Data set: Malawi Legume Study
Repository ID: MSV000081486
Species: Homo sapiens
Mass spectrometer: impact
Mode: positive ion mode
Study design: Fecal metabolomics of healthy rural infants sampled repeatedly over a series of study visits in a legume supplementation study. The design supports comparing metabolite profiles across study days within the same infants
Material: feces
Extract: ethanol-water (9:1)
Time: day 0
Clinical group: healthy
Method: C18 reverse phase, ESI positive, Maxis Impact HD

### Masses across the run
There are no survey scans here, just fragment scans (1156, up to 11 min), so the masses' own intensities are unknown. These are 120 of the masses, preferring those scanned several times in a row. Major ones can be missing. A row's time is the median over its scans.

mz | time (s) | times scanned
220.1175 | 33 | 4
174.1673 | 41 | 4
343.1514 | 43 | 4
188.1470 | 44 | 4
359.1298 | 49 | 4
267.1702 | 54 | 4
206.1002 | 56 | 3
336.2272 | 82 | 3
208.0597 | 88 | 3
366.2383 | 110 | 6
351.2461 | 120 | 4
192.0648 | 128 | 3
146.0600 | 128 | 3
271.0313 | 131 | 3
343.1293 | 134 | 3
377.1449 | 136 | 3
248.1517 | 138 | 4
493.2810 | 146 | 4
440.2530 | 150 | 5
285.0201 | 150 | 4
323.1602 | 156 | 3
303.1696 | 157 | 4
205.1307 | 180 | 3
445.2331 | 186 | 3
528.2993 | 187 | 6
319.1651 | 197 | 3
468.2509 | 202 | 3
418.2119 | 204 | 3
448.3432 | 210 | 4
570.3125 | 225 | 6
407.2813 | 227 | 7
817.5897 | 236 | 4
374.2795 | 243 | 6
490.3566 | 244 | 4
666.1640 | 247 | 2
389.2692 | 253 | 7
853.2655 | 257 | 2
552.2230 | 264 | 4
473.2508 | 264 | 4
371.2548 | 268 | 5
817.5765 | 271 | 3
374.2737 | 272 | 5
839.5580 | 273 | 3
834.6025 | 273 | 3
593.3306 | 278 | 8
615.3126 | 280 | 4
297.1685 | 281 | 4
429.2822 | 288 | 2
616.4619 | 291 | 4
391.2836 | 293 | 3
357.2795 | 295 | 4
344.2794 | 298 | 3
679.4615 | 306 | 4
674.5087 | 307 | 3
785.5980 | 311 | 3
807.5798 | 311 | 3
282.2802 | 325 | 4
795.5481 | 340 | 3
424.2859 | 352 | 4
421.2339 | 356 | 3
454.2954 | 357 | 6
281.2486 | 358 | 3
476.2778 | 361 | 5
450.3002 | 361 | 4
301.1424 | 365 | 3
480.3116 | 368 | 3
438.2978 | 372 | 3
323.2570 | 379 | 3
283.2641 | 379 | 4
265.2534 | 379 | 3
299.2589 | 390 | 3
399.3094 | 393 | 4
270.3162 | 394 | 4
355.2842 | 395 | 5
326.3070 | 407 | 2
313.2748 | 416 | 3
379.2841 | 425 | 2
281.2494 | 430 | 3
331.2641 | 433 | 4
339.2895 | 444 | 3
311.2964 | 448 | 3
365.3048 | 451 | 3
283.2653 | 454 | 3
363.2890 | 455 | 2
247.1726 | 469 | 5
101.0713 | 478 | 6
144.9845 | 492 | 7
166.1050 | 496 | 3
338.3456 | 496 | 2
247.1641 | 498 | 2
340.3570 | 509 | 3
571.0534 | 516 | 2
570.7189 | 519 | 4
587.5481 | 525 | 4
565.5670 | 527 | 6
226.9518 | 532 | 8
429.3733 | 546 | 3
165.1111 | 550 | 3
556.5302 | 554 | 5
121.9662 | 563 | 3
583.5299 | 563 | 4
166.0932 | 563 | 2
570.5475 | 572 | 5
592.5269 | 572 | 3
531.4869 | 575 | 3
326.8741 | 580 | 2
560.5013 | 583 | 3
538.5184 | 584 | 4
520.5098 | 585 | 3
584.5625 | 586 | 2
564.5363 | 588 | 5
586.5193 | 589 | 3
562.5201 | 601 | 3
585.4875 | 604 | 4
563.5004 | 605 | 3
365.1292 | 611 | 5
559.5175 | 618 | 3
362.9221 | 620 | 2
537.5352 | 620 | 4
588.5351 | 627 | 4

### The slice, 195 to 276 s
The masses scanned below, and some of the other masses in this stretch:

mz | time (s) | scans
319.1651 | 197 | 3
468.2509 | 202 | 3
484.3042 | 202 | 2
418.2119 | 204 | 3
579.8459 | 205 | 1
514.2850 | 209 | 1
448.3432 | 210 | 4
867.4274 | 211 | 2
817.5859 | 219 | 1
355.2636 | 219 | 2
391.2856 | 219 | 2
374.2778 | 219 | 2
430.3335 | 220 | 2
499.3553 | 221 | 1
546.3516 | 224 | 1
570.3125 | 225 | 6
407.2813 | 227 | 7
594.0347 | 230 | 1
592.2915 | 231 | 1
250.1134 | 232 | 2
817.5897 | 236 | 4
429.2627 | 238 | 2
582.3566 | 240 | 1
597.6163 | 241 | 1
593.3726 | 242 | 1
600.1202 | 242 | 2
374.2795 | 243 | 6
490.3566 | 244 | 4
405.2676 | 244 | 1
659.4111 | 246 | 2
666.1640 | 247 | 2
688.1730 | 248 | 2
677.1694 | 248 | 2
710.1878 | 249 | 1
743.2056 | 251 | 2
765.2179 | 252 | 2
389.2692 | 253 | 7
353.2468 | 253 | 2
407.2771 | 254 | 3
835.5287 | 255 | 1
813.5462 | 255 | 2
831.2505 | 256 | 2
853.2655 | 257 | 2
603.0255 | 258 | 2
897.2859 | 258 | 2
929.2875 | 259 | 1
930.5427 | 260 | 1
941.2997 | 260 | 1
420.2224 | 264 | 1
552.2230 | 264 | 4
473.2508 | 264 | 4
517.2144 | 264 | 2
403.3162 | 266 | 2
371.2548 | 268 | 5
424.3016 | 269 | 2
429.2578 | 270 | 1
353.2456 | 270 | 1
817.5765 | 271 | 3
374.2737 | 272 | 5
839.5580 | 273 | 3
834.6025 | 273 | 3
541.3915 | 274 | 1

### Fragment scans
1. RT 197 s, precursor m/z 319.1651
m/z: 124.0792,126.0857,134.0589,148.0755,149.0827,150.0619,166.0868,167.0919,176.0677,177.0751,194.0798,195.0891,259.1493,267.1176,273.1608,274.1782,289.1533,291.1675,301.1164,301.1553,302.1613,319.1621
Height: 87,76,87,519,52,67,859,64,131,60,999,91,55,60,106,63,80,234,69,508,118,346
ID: Likely formula C17H22N2O4 ([M+H]+, ion C17H23N2O4+).
Fragment ions: 134.0589 C8H8NO+; 148.0755 C9H10NO+; 166.0868 C9H12NO2+; 194.0798 C10H12NO3+; 273.1608 C16H21N2O2+ (loss of CH2O2); 289.1533 C16H21N2O3+ (loss of CH2O); 291.1675 C16H23N2O3+ (loss of CO); 301.1553 C17H21N2O3+ (loss of H2O); 319.1621 C17H23N2O4+ (precursor)

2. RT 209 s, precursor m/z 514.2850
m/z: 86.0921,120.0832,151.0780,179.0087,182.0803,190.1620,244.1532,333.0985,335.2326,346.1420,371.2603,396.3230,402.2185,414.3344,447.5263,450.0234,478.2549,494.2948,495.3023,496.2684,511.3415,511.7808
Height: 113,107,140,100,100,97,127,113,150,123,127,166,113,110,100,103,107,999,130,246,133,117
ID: Best ion formula, uncertain: C26H44NO7S+. This scan alone may not settle the call. Much of the strong signal is not assigned to this ion.

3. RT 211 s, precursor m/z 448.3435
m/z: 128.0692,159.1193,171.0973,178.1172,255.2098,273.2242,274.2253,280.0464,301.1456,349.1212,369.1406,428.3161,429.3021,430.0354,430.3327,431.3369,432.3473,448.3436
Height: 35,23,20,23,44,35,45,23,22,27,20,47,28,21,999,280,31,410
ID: Ion formula C27H46NO4+; adduct and structure open. Likely class: Steroids and steroid derivatives.
Fragment ions: 255.2098 C19H27+; 430.3327 C27H44NO3+ (loss of H2O); 448.3436 C27H46NO4+ (precursor)

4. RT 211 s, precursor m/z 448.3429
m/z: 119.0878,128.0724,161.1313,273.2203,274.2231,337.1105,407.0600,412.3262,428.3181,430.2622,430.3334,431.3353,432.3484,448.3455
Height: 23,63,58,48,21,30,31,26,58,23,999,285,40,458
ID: Ion formula C27H46NO4+; adduct and structure open. Likely class: Steroids and steroid derivatives.
Fragment ions: 128.0724 C6H10NO2+; 161.1313 C12H17+; 273.2203 C19H29O+; 430.3334 C27H44NO3+ (loss of H2O); 448.3455 C27H46NO4+ (precursor)

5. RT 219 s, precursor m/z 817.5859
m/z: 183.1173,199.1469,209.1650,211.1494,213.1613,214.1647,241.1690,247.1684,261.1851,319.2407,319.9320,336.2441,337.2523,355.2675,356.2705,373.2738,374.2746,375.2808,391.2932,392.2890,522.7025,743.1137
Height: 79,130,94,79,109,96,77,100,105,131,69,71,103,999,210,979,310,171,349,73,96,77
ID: Best ion formula, uncertain: C48H81O10+.
Fragment ions: 183.1173 C14H15+; 199.1469 C15H19+; 211.1494 C16H19+; 213.1613 C16H21+; 247.1684 C16H23O2+; 261.1851 C17H25O2+; 319.2407 C24H31+; 337.2523 C24H33O+; 355.2675 C24H35O2+; 373.2738 C24H37O3+

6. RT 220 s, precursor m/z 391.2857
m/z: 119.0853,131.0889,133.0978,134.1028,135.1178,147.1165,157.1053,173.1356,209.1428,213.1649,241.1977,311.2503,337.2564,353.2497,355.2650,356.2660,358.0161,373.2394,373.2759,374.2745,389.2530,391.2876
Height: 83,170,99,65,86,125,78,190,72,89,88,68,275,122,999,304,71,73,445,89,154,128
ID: Ion formula C24H39O4+; adduct and structure open. Likely class: Steroids and steroid derivatives.
Fragment ions: 119.0853 C9H11+; 135.1178 C10H15+; 147.1165 C11H15+; 213.1649 C16H21+; 241.1977 C18H25+; 337.2564 C24H33O+ (loss of 3 H2O); 355.2650 C24H35O2+ (loss of 2 H2O); 373.2759 C24H37O3+ (loss of H2O); 391.2876 C24H39O4+ (precursor)

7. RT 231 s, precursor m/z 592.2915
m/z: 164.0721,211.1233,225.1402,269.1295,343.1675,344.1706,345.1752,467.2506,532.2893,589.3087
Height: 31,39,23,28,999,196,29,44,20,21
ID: Likely formula C29H47NO8S ([M+Na]+, ion C29H47NNaO8S+). Likely class: Steroids and steroid derivatives. Another ion of the same compound would help confirm this.
Fragment ions: 343.1675 C19H28NaO2S+

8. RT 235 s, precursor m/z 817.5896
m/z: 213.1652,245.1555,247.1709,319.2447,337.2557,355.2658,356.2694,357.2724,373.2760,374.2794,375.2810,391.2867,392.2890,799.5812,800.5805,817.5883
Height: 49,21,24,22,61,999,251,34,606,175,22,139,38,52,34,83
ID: Ion formula C48H81O10+; adduct and structure open.
Fragment ions: 213.1652 C16H21+; 355.2658 C24H35O2+; 373.2760 C24H37O3+; 391.2867 C24H39O4+; 799.5812 C48H79O9+ (loss of H2O); 817.5883 C48H81O10+ (precursor)

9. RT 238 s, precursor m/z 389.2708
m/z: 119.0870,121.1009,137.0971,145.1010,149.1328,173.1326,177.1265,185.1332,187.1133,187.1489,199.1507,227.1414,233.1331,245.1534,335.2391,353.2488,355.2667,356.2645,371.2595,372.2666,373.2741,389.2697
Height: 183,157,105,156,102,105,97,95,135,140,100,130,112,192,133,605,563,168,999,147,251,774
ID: Ion formula C24H37O4+; adduct and structure open.
Fragment ions: 119.0870 C9H11+; 121.1009 C9H13+; 137.0971 C9H13O+; 145.1010 C11H13+; 149.1328 C11H17+; 173.1326 C13H17+; 177.1265 C12H17O+; 185.1332 C14H17+; 187.1133 C13H15O+; 187.1489 C14H19+; 227.1414 C16H19O+; 245.1534 C16H21O2+; 335.2391 C24H31O+ (loss of 3 H2O); 353.2488 C24H33O2+ (loss of 2 H2O); 371.2595 C24H35O3+ (loss of H2O); 389.2697 C24H37O4+ (precursor)

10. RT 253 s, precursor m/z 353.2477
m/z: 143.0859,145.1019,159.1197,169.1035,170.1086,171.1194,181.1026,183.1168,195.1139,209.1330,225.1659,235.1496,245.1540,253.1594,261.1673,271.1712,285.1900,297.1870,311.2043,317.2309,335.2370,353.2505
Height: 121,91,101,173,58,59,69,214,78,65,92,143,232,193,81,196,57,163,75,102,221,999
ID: Ion formula C24H33O2+; adduct and structure open. Possibly formed in the source.
Fragment ions: 143.0859 C11H11+; 145.1019 C11H13+; 181.1026 C14H13+; 183.1168 C14H15+; 209.1330 C16H17+; 225.1659 C17H21+; 235.1496 C18H19+; 245.1540 C16H21O2+; 253.1594 C18H21O+; 271.1712 C18H23O2+ (loss of C6H10); 297.1870 C20H25O2+ (loss of C4H8); 311.2043 C21H27O2+ (loss of C3H6); 335.2370 C24H31O+ (loss of H2O); 353.2505 C24H33O2+ (precursor)

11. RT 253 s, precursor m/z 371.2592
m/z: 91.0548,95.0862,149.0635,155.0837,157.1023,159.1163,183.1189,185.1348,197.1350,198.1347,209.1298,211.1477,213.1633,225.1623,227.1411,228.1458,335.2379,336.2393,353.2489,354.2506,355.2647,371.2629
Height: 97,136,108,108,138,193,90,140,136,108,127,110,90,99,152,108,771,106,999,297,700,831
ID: Ion formula C24H35O3+; adduct and structure open. Possibly formed in the source.
Fragment ions: 91.0548 C7H7+; 95.0862 C7H11+; 155.0837 C12H11+; 157.1023 C12H13+; 159.1163 C12H15+; 183.1189 C14H15+; 185.1348 C14H17+; 211.1477 C16H19+; 213.1633 C16H21+; 225.1623 C17H21+; 227.1411 C16H19O+; 335.2379 C24H31O+ (loss of 2 H2O); 353.2489 C24H33O2+ (loss of H2O)

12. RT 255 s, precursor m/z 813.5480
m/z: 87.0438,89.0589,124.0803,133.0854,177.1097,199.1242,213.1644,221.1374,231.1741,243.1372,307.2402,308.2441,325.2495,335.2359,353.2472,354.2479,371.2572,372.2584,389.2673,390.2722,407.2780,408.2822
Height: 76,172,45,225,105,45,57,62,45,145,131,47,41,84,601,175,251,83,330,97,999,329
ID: Ion formula C48H77O10+; adduct and structure open. Likely class: Steroids and steroid derivatives.
Fragment ions: 87.0438 C4H7O2+; 213.1644 C16H21+; 231.1741 C16H23O+; 243.1372 C16H19O2+; 307.2402 C23H31+; 325.2495 C23H33O+; 335.2359 C24H31O+; 353.2472 C24H33O2+; 371.2572 C24H35O3+; 389.2673 C24H37O4+

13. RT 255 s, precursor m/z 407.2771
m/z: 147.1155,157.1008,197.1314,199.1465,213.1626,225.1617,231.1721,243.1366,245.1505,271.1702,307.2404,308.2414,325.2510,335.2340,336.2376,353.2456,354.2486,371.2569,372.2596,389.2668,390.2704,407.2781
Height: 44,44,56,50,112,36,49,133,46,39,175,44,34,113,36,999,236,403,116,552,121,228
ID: Tentatively 3-alpha-7-beta-12-keto, CC(CCC(=O)O)C1CCC2C3C(O)CC4CC(O)CCC4(C)C3CC(=O)C12C (C24H38O5, [M+H]+). Likely class: Steroids and steroid derivatives.
Chance of each structure for C24H38O5 [M+H]+: 3-alpha-7-beta-12-keto, CC(CCC(=O)O)C1CCC2C3C(O)CC4CC(O)CCC4(C)C3CC(=O)C12C (0.57); 3alpha,12beta-Dihydroxy-11-oxo-5beta-cholan-24-oic Acid, CC(CCC(=O)O)C1CCC2C3CCC4CC(O)CCC4(C)C3C(=O)C(O)C12C (0.05); CC(CCC(=O)O)C1CC(=O)C2C3CCC4CC(O)CCC4(C)C3CC(O)C12C (0.04); none of these (0.34)
Fragment ions: 147.1155 C11H15+; 157.1008 C12H13+; 197.1314 C15H17+; 199.1465 C15H19+; 213.1626 C16H21+; 231.1721 C16H23O+; 307.2404 C23H31+; 335.2340 C24H31O+; 353.2456 C24H33O2+ (loss of 3 H2O); 371.2569 C24H35O3+ (loss of 2 H2O); 389.2668 C24H37O4+ (loss of H2O); 407.2781 C24H39O5+ (precursor)

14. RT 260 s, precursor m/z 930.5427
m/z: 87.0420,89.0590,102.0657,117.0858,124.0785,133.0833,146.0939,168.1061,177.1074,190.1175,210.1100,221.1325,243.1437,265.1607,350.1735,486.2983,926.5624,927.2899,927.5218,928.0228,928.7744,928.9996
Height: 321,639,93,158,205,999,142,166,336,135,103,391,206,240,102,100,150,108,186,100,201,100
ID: Best ion formula, uncertain: C47H80NO17+. Another ion of the same compound would help confirm this. Much of the strong signal is not assigned to this ion.

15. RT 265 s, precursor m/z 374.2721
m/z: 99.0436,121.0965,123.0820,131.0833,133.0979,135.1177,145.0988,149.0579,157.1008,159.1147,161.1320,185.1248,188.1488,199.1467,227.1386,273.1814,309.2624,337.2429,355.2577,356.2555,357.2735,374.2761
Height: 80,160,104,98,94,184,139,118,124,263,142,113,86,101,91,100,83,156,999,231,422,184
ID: Best ion formula, uncertain: C23H36NO3+. This scan alone may not settle the call. Much of the strong signal is not assigned to this ion.

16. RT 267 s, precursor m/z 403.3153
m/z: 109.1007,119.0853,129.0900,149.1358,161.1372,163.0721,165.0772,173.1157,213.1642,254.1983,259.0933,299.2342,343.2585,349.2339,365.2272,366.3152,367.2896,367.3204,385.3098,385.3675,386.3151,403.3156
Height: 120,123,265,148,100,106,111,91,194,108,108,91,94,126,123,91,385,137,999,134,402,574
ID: Best ion formula, uncertain: C21H43N2O5+. This scan alone may not settle the call.
Fragment ions: 109.1007 C8H13+; 119.0853 C9H11+; 129.0900 C7H13O2+; 163.0721 C5H11N2O4+; 165.0772 C6H13O5+; 173.1157 C9H17O3+; 213.1642 C16H21+; 299.2342 C16H31N2O3+; 343.2585 C18H35N2O4+ (loss of C3H8O); 385.3098 C21H41N2O4+ (loss of H2O); 403.3156 C21H43N2O5+ (precursor)

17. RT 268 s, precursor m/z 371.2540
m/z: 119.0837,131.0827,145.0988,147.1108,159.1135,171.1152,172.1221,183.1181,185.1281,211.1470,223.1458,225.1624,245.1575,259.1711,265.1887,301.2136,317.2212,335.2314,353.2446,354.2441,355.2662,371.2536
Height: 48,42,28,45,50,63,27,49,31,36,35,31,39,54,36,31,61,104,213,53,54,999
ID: Best ion formula, uncertain: C22H36NaO3+. This scan alone may not settle the call.
Fragment ions: 183.1181 C14H15+; 259.1711 C17H23O2+; 353.2446 C22H34NaO2+ (loss of H2O); 371.2536 C22H36NaO3+ (precursor)

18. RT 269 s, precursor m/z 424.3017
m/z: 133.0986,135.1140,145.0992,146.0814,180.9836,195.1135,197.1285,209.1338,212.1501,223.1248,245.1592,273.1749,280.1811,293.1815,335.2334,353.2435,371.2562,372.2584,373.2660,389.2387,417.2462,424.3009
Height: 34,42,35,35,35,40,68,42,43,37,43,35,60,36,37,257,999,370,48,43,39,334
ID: Ion formula C24H42NO5+; adduct and structure open. Likely class: Steroids and steroid derivatives.
Chance of each structure for C24H38O5 [M+NH4]+: 3-alpha-7-beta-12-keto, CC(CCC(=O)O)C1CCC2C3C(O)CC4CC(O)CCC4(C)C3CC(=O)C12C (0.13); 7-Ketodeoxycholic acid, CC(CCC(=O)O)C1CCC2C3C(=O)CC4CC(O)CCC4(C)C3CC(O)C12C (0.11); 3beta,7alpha,12alpha-Trihydroxychol-5-en-24-oic Acid, CC(CCC(=O)O)C1CCC2C3C(O)C=C4CC(O)CCC4(C)C3CC(O)C12C (0.04); 3-Dehydrocholic acid, CC(CCC(=O)O)C1CCC2C3C(O)CC4CC(=O)CCC4(C)C3CC(O)C12C (0.04); none of these (0.68)
Fragment ions: 209.1338 C16H17+; 353.2435 C24H33O2+; 371.2562 C24H35O3+ (loss of 2 H2O + NH3); 424.3009 C24H42NO5+ (precursor)

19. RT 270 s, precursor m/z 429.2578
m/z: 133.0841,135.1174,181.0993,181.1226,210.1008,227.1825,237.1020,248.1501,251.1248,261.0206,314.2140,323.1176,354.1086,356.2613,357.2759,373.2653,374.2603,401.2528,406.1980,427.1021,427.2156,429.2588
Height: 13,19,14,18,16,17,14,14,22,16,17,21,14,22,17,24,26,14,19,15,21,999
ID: Best ion formula, uncertain: C24H38NaO5+. This scan alone may not settle the call.

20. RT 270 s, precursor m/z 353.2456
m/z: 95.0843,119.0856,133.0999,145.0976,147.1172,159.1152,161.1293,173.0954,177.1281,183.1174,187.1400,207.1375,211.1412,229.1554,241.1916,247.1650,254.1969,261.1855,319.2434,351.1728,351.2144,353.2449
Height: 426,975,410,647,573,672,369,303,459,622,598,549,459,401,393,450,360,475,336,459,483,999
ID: Best ion formula, uncertain: C24H33O2+. This scan alone may not settle the call.

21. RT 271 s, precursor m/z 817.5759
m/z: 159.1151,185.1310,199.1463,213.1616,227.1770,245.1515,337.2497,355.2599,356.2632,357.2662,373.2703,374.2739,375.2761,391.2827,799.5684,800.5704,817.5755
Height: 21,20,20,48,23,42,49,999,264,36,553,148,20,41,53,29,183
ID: Best ion formula, uncertain: C48H81O10+.
Fragment ions: 213.1616 C16H21+; 245.1515 C16H21O2+; 337.2497 C24H33O+; 355.2599 C24H35O2+; 373.2703 C24H37O3+; 391.2827 C24H39O4+; 799.5684 C48H79O9+ (loss of H2O); 817.5755 C48H81O10+ (precursor)

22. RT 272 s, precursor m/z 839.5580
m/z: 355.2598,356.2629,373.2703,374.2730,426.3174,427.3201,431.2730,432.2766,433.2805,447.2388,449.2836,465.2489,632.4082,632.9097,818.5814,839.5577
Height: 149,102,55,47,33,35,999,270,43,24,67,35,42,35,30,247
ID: Ion formula C48H80NaO10+; adduct and structure open. Likely class: Steroids and steroid derivatives.

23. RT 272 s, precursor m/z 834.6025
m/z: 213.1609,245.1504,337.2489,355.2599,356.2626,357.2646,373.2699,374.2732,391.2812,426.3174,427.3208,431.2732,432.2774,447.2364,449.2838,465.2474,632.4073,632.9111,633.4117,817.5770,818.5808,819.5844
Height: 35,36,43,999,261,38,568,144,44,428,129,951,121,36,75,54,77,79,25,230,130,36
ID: Ion formula C48H84NO10+; adduct and structure open. Likely class: Steroids and steroid derivatives.
Fragment ions: 337.2489 C24H33O+; 355.2599 C24H35O2+; 373.2699 C24H37O3+; 391.2812 C24H39O4+; 431.2732 C33H35+; 449.2838 C33H37O+; 465.2474 C25H37O8+; 817.5770 C48H81O10+ (loss of NH3); 818.5808 C47H80NO10+ (loss of CH4)

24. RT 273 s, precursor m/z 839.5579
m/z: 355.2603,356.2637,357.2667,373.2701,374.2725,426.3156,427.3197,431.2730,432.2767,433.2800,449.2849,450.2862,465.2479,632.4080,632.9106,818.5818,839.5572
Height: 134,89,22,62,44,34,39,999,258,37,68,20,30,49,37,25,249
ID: Best ion formula, uncertain: C48H80NaO10+. This scan alone may not settle the call.

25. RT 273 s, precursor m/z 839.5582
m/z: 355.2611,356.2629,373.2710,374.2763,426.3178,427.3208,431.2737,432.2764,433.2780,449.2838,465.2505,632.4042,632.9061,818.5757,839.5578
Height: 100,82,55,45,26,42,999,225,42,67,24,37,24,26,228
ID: Ion formula C48H80NaO10+; adduct and structure open.

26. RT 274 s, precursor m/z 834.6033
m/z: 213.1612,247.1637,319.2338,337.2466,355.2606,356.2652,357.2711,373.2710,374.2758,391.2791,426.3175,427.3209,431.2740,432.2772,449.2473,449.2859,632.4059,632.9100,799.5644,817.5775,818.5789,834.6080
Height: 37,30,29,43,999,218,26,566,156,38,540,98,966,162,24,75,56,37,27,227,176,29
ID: Ion formula C48H84NO10+; adduct and structure open.
Fragment ions: 355.2606 C24H35O2+; 373.2710 C24H37O3+; 431.2740 C33H35+; 817.5775 C48H81O10+ (loss of NH3); 818.5789 C47H80NO10+ (loss of CH4); 834.6080 C48H84NO10+ (precursor)

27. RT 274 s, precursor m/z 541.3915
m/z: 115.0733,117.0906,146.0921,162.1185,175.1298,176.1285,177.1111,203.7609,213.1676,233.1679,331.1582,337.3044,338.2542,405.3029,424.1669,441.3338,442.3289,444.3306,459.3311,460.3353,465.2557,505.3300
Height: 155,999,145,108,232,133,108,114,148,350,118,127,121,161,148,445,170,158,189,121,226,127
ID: Ion formula C27H57O10+; adduct and structure open. This scan alone may not settle the call. Much of the strong signal is not assigned to this ion.

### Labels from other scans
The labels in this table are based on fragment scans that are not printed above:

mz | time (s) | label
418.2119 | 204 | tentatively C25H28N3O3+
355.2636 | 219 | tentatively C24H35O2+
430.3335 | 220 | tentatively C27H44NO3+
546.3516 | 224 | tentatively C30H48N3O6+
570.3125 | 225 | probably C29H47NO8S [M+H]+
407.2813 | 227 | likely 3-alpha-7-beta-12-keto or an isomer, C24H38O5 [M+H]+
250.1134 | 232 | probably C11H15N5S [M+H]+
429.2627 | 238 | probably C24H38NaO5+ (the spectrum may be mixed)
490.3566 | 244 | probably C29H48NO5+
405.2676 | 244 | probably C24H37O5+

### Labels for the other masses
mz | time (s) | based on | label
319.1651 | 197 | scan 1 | probably C17H22N2O4 [M+H]+
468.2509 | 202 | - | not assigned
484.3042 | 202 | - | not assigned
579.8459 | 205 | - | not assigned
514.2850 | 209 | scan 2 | tentatively C26H44NO7S+ (the spectrum may be mixed)
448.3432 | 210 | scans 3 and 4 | C27H46NO4+
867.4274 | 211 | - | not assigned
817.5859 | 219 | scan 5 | tentatively C48H81O10+
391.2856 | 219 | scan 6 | C24H39O4+
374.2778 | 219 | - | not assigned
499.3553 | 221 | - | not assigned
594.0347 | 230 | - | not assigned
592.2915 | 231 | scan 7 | probably C29H47NO8S [M+Na]+
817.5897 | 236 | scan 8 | C48H81O10+
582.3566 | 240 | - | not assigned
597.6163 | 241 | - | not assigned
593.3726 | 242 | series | likely an ethoxylated polymer, in a series 44.026 Da apart in neutral mass
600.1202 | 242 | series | likely an ethoxylated polymer, in a series 44.026 Da apart in neutral mass
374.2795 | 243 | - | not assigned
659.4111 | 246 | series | likely an ethoxylated polymer, in a series 44.026 Da apart in neutral mass
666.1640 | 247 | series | likely an ethoxylated polymer, in a series 44.026 Da apart in neutral mass
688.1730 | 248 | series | likely an ethoxylated polymer, in a series 44.026 Da apart in neutral mass
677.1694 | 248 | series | likely an ethoxylated polymer, in a series 44.026 Da apart in neutral mass
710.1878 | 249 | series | likely an ethoxylated polymer, in a series 44.026 Da apart in neutral mass
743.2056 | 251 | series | likely an ethoxylated polymer, in a series 44.026 Da apart in neutral mass
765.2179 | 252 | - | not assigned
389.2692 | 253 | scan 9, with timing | probably [M+H-H2O]+ of the molecule that gives 407.2771 (tentatively 3-alpha-7-beta-12-keto)
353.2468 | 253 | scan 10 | C24H33O2+
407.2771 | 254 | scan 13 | tentatively 3-alpha-7-beta-12-keto, C24H38O5 [M+H]+
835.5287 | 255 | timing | probably [2M+Na]+ of the molecule that gives 407.2771 (tentatively 3-alpha-7-beta-12-keto)
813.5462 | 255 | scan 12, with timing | probably [2M+H]+ of the molecule that gives 407.2771 (tentatively 3-alpha-7-beta-12-keto)
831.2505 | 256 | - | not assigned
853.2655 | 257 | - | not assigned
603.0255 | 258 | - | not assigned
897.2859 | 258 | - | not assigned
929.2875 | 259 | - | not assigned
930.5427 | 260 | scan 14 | tentatively C47H80NO17+ (the spectrum may be mixed)
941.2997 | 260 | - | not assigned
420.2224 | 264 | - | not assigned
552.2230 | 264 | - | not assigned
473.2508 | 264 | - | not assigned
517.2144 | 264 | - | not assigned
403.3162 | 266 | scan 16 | tentatively C21H43N2O5+
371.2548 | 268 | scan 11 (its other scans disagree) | C24H35O3+
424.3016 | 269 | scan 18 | C24H42NO5+
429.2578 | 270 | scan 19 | tentatively C24H38NaO5+
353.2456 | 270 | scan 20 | tentatively C24H33O2+
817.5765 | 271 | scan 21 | tentatively C48H81O10+
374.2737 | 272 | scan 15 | tentatively C23H36NO3+ (the spectrum may be mixed)
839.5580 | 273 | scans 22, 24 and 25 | C48H80NaO10+
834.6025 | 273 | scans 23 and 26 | C48H84NO10+
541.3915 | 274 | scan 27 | probably C27H57O10+ (the spectrum may be mixed)

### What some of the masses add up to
- At 254 s, 4 masses probably come from one molecule, tentatively 3-alpha-7-beta-12-keto (C24H38O5): 407.2771 [M+H]+, 389.2692 [M+H-H2O]+, 813.5462 [2M+H]+ and 835.5287 [2M+Na]+.